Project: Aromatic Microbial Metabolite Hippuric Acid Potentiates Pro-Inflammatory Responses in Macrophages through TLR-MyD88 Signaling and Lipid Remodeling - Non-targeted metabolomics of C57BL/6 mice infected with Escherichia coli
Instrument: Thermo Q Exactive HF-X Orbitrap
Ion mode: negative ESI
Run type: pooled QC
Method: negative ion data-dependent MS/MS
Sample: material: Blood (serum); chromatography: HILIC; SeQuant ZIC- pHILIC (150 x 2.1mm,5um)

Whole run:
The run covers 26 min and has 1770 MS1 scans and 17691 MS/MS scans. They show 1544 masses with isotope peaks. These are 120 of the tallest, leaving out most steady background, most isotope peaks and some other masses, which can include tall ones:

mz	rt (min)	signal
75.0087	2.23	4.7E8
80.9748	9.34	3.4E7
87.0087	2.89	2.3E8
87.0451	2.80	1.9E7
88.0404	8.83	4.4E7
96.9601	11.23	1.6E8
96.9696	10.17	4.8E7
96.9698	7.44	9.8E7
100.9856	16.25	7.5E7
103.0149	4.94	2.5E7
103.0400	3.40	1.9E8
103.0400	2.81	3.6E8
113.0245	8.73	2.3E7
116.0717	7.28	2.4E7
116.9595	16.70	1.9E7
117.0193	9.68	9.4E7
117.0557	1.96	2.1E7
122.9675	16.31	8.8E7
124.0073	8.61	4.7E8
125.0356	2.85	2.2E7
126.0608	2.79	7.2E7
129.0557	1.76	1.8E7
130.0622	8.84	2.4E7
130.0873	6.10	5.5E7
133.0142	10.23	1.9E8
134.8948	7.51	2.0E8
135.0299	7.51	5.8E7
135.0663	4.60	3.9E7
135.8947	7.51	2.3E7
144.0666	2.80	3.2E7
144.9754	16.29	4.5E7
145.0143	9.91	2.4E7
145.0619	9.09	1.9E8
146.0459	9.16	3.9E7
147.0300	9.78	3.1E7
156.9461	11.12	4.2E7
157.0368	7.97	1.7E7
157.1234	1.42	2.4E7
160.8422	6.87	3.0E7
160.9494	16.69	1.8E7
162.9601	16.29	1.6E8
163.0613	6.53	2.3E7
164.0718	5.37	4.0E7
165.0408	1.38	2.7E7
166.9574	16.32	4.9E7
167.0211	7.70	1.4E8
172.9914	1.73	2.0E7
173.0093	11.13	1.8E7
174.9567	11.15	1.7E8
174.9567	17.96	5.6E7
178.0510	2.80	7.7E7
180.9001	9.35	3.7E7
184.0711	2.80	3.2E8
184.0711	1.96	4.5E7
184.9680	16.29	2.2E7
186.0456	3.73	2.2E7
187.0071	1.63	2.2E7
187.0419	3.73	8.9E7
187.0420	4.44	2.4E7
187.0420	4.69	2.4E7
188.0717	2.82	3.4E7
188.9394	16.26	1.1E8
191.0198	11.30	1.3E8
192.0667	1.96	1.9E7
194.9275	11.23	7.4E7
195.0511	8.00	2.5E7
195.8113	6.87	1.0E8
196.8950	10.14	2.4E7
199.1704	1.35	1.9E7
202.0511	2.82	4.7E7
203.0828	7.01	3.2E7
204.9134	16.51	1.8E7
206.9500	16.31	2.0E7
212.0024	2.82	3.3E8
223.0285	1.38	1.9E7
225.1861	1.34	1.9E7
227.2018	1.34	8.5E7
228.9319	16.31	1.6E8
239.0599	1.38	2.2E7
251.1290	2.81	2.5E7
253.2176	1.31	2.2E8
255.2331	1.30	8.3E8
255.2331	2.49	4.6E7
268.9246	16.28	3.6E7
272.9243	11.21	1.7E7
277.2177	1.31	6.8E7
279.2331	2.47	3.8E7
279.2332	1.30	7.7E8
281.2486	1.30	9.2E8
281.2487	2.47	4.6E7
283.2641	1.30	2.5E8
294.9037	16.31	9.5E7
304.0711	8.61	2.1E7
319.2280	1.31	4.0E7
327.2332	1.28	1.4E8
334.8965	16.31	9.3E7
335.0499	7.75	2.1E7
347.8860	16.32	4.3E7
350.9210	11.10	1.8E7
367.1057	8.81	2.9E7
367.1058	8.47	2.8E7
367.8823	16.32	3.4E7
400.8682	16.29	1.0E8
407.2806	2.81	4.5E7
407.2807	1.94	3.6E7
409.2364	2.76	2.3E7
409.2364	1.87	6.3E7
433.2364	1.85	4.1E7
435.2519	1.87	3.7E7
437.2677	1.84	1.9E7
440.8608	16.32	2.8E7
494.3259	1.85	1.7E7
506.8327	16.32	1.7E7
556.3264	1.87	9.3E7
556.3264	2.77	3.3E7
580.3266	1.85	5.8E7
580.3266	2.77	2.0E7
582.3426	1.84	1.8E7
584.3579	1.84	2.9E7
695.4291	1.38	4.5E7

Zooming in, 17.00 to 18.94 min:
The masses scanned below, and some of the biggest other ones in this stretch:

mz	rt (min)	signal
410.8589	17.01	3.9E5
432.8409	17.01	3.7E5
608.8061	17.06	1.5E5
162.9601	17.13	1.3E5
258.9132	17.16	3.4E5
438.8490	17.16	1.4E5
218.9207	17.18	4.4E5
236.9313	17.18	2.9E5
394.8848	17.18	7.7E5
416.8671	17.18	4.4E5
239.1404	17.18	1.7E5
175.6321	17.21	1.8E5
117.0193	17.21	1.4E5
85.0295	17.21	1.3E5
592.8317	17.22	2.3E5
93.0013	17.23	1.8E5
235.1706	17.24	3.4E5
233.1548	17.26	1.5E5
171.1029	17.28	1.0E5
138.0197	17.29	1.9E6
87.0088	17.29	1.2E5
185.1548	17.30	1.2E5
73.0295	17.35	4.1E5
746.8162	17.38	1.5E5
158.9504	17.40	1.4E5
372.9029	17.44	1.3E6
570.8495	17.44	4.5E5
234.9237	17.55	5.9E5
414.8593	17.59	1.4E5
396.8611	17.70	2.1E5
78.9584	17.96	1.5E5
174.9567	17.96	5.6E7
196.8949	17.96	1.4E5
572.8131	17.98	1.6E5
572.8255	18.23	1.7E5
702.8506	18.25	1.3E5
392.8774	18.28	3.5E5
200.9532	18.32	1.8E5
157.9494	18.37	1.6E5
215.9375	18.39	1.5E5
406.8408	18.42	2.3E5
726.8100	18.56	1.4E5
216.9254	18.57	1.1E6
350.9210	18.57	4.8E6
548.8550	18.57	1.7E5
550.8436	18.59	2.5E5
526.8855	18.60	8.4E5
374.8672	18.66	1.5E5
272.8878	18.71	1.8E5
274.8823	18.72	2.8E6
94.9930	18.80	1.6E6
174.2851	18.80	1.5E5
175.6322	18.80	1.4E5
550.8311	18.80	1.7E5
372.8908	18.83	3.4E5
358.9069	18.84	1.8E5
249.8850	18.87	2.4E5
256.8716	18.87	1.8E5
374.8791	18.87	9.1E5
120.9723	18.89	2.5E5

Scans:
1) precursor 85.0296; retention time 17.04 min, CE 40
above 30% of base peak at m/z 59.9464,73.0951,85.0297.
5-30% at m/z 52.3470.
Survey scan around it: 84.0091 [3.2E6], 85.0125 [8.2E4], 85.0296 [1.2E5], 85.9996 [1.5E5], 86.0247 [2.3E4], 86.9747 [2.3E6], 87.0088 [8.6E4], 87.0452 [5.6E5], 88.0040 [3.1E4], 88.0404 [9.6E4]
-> The ion is C4H5O2-. May be an in-source fragment.

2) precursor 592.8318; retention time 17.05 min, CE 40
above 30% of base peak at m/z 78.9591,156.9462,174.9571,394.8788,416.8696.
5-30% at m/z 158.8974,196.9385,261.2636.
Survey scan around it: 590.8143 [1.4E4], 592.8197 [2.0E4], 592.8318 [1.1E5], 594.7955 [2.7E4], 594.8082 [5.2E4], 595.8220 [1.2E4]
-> Reads as inorganic or metal-containing ion. Estimated probability 0.80.

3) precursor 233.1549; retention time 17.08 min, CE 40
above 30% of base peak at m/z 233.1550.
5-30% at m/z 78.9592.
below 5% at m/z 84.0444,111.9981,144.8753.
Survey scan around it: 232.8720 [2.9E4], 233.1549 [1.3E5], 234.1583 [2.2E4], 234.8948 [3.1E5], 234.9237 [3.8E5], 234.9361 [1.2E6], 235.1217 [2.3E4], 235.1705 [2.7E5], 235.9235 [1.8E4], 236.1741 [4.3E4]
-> Best ion formula, uncertain: C15H21O2-.

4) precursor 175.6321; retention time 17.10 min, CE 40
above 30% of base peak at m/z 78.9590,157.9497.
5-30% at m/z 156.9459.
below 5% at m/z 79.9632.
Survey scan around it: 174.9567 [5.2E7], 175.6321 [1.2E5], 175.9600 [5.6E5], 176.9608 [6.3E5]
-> Reads as inorganic or metal-containing ion. Estimated probability 0.80. The spectrum may be mixed.

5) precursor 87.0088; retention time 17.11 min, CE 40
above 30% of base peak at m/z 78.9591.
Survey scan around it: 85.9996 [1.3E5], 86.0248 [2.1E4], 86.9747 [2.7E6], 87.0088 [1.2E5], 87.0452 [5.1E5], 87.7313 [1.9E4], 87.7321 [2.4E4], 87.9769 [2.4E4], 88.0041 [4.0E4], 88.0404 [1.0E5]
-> Best ion formula, uncertain: C3H3O3-. Much of the strong signal is not assigned to this ion. The spectrum may be mixed.

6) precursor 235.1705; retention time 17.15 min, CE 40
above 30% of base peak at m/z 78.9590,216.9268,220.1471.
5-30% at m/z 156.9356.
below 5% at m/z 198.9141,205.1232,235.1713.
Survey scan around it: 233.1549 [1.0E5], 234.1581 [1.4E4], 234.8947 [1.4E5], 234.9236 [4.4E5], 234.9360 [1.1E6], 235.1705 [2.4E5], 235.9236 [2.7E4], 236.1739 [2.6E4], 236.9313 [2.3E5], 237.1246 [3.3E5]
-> The ion is C15H23O2-. Much of the strong signal is not assigned to this ion. The spectrum may be mixed.

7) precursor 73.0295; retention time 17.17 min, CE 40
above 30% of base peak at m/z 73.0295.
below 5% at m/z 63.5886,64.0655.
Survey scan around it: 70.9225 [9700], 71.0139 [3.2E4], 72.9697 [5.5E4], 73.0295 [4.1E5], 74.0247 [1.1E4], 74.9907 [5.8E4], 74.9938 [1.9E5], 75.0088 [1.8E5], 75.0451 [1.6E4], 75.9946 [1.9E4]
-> Best ion formula, uncertain: C3H5O2-. This scan alone may not settle the call.

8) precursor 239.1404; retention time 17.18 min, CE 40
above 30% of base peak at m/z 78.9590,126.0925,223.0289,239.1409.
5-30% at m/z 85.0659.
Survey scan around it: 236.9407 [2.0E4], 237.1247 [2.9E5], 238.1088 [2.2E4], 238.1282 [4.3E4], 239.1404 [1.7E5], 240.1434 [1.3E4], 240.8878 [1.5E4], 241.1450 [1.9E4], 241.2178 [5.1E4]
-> Best ion formula, uncertain: C12H19N2O3-. Estimated probability 0.82.
Fragment ions: 239.1409 = C12H19N2O3- (precursor); 126.0925 = C7H12NO-; 85.0659 = C5H9O-

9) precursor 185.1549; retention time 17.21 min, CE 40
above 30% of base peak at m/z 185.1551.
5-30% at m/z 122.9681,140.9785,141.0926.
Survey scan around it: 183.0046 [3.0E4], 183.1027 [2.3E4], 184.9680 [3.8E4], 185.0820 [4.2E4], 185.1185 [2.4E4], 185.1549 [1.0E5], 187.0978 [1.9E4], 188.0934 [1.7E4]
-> C11H21O2-; most likely C11H22O2 as [M-H]-. No structure assigned. The spectrum may be mixed.

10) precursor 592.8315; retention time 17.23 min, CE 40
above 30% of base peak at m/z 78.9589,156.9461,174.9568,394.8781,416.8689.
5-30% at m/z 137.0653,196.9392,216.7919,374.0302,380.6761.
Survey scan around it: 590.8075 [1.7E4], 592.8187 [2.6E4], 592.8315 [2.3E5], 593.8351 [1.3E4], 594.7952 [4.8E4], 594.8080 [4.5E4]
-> Reads as inorganic or metal-containing ion. Estimated probability 0.80.

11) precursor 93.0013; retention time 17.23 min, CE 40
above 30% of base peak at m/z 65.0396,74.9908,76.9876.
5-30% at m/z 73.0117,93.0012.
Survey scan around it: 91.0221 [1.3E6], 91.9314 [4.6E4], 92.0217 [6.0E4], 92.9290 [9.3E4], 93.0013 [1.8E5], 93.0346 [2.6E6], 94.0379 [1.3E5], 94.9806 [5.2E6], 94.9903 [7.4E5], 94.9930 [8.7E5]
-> Best ion formula, uncertain: C2H5O2S-. This ion alone may not settle the call. The spectrum may be mixed.

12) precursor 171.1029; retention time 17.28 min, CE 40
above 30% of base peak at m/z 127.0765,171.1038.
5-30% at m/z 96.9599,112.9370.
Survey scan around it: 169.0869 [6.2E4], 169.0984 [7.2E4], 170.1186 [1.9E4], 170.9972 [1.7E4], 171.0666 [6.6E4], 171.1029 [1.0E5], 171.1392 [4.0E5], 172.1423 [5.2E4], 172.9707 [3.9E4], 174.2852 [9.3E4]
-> The ion is C9H15O3-. Estimated probability 0.98.
Fragment ions: 171.1038 = C9H15O3- (precursor); 127.0765 = C7H11O2-

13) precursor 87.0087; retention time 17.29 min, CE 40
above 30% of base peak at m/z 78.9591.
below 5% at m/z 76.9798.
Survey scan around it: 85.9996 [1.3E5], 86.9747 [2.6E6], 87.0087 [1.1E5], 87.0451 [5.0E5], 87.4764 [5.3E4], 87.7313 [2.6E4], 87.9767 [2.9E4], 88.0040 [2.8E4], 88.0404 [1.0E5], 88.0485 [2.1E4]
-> Best ion formula, uncertain: C3H3O3-. Much of the strong signal is not assigned to this ion. The spectrum may be mixed.

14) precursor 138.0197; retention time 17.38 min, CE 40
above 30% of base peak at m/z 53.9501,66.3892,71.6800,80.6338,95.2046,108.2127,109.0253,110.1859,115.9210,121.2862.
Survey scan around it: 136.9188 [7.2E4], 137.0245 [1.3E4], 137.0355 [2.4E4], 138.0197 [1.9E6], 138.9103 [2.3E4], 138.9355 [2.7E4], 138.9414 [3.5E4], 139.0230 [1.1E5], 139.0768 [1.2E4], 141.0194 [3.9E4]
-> The ion is C6H4NO3-. Much of the strong signal is not assigned to this ion.

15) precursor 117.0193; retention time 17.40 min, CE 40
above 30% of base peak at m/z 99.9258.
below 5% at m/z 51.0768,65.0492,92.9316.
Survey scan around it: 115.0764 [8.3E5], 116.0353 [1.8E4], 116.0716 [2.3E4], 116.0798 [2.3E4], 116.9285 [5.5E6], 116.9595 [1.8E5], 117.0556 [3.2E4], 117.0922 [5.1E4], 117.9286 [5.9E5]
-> Best ion formula, uncertain: C4H5O4-. The spectrum may be mixed.

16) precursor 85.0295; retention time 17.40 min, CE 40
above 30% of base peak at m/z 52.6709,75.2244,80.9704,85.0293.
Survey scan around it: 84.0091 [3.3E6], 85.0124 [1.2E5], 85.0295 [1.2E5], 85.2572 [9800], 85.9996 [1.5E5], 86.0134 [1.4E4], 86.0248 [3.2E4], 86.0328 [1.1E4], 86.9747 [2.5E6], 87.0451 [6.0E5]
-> The ion is C4H5O2-. May be an in-source fragment. Much of the strong signal is not assigned to this ion. The spectrum may be mixed.

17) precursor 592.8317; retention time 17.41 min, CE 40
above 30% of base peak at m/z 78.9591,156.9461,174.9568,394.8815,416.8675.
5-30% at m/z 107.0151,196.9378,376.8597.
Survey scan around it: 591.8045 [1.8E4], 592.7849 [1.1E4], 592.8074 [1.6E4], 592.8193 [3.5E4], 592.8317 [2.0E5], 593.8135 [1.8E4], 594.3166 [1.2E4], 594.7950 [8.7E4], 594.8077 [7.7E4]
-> Reads as inorganic or metal-containing ion. Estimated probability 0.80.

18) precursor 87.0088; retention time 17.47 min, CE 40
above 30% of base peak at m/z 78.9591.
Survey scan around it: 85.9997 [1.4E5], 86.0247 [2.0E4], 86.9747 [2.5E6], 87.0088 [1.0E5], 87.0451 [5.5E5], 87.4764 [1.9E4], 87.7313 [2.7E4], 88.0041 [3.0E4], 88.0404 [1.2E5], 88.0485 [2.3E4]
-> Best ion formula, uncertain: C3H3O3-. Much of the strong signal is not assigned to this ion. The spectrum may be mixed.

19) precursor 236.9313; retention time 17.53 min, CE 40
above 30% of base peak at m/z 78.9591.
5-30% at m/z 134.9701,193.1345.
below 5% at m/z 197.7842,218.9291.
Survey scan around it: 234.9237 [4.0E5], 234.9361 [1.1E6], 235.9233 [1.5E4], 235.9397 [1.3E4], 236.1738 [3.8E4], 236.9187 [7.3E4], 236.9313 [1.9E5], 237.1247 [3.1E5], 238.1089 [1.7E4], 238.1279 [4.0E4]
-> Reads as inorganic or metal-containing ion. Estimated probability 0.80. The spectrum may be mixed.

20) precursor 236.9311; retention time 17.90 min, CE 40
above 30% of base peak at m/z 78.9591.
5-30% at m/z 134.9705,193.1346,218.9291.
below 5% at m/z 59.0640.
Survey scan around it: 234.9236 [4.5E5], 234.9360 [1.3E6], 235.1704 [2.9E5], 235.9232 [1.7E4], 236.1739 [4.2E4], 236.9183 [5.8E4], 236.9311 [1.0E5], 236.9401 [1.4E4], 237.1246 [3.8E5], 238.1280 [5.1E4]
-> Reads as inorganic or metal-containing ion. Estimated probability 0.80. The spectrum may be mixed.

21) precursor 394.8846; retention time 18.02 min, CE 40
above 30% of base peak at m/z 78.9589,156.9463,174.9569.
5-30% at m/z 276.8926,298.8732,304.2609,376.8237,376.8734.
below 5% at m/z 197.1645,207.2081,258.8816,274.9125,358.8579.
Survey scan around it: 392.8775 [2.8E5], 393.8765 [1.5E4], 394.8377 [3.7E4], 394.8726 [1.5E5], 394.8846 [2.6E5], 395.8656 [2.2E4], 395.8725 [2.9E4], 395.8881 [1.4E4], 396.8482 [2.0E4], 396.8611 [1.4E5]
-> Reads as inorganic or metal-containing ion. Estimated probability 0.80.

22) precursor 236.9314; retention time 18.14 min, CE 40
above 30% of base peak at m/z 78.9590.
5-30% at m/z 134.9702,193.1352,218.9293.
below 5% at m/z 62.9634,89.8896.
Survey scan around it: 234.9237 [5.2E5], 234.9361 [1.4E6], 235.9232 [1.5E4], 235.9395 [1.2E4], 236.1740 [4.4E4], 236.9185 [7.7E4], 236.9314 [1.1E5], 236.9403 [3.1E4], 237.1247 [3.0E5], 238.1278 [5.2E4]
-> Reads as inorganic or metal-containing ion. Estimated probability 0.80. The spectrum may be mixed.

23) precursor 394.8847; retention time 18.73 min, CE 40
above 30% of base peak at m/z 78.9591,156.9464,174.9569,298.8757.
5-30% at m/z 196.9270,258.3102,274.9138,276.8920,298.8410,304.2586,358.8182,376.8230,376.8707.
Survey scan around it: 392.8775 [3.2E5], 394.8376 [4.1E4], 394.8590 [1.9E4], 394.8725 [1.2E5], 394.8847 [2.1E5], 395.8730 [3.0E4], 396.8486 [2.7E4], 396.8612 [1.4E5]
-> Reads as inorganic or metal-containing ion. Estimated probability 0.80.

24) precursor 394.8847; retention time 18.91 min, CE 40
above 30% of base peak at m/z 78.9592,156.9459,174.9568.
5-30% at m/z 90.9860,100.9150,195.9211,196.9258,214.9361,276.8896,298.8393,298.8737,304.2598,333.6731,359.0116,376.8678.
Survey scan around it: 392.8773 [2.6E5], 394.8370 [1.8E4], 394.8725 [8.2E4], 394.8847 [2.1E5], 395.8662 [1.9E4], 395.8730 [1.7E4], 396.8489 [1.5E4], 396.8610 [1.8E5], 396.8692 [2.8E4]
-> Reads as inorganic or metal-containing ion. Estimated probability 0.80.

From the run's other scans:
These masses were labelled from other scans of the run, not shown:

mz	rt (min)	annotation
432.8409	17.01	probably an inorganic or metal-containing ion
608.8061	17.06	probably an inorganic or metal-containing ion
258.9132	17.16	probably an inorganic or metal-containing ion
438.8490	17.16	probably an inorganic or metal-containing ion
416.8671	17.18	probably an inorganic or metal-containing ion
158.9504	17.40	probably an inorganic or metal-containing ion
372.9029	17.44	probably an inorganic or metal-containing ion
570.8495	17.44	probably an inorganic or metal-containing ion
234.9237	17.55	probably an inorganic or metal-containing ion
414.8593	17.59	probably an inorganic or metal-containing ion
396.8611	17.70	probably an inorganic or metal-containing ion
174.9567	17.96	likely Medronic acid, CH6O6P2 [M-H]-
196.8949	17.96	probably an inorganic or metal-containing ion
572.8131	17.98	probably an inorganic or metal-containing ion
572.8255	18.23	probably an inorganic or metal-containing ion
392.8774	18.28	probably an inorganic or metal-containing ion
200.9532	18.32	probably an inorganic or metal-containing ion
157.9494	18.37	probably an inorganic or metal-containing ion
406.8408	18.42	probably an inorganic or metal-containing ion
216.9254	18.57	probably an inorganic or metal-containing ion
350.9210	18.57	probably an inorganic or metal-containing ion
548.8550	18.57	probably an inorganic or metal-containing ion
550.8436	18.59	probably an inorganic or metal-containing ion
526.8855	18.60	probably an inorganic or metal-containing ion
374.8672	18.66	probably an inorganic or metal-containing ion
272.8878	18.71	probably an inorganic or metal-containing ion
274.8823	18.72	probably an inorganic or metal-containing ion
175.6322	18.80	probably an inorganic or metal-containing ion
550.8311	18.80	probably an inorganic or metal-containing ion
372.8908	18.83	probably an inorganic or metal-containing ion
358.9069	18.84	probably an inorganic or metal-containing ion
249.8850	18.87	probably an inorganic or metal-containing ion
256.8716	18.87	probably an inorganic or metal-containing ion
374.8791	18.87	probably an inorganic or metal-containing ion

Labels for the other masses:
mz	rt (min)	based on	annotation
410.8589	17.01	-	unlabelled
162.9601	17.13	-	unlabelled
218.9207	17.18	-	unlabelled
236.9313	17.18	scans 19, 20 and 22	probably an inorganic or metal-containing ion
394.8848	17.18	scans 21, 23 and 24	probably an inorganic or metal-containing ion
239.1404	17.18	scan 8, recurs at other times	tentatively C12H19N2O3- (perhaps background, or a peak's tail)
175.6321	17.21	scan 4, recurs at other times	probably an inorganic or metal-containing ion (perhaps background, or a peak's tail)
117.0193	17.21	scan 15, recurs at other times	tentatively C4H5O4- (the spectrum may be mixed) (perhaps background, or a peak's tail)
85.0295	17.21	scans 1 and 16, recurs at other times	probably C4H5O2- (perhaps background, or a peak's tail)
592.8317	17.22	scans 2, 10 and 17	probably an inorganic or metal-containing ion
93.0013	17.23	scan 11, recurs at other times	tentatively C2H5O2S- (the spectrum may be mixed) (perhaps background, or a peak's tail)
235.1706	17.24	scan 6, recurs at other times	probably C15H23O2- (the spectrum may be mixed) (perhaps background, or a peak's tail)
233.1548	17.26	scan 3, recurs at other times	tentatively C15H21O2- (perhaps background, or a peak's tail)
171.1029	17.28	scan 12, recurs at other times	C9H15O3- (perhaps background, or a peak's tail)
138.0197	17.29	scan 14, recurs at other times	probably C6H4NO3- (the spectrum may be mixed) (perhaps background, or a peak's tail)
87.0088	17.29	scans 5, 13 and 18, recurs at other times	tentatively C3H3O3- (the spectrum may be mixed) (perhaps background, or a peak's tail)
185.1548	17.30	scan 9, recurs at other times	probably C11H22O2 [M-H]- (the spectrum may be mixed) (perhaps background, or a peak's tail)
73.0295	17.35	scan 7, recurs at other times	tentatively C3H5O2- (perhaps background, or a peak's tail)
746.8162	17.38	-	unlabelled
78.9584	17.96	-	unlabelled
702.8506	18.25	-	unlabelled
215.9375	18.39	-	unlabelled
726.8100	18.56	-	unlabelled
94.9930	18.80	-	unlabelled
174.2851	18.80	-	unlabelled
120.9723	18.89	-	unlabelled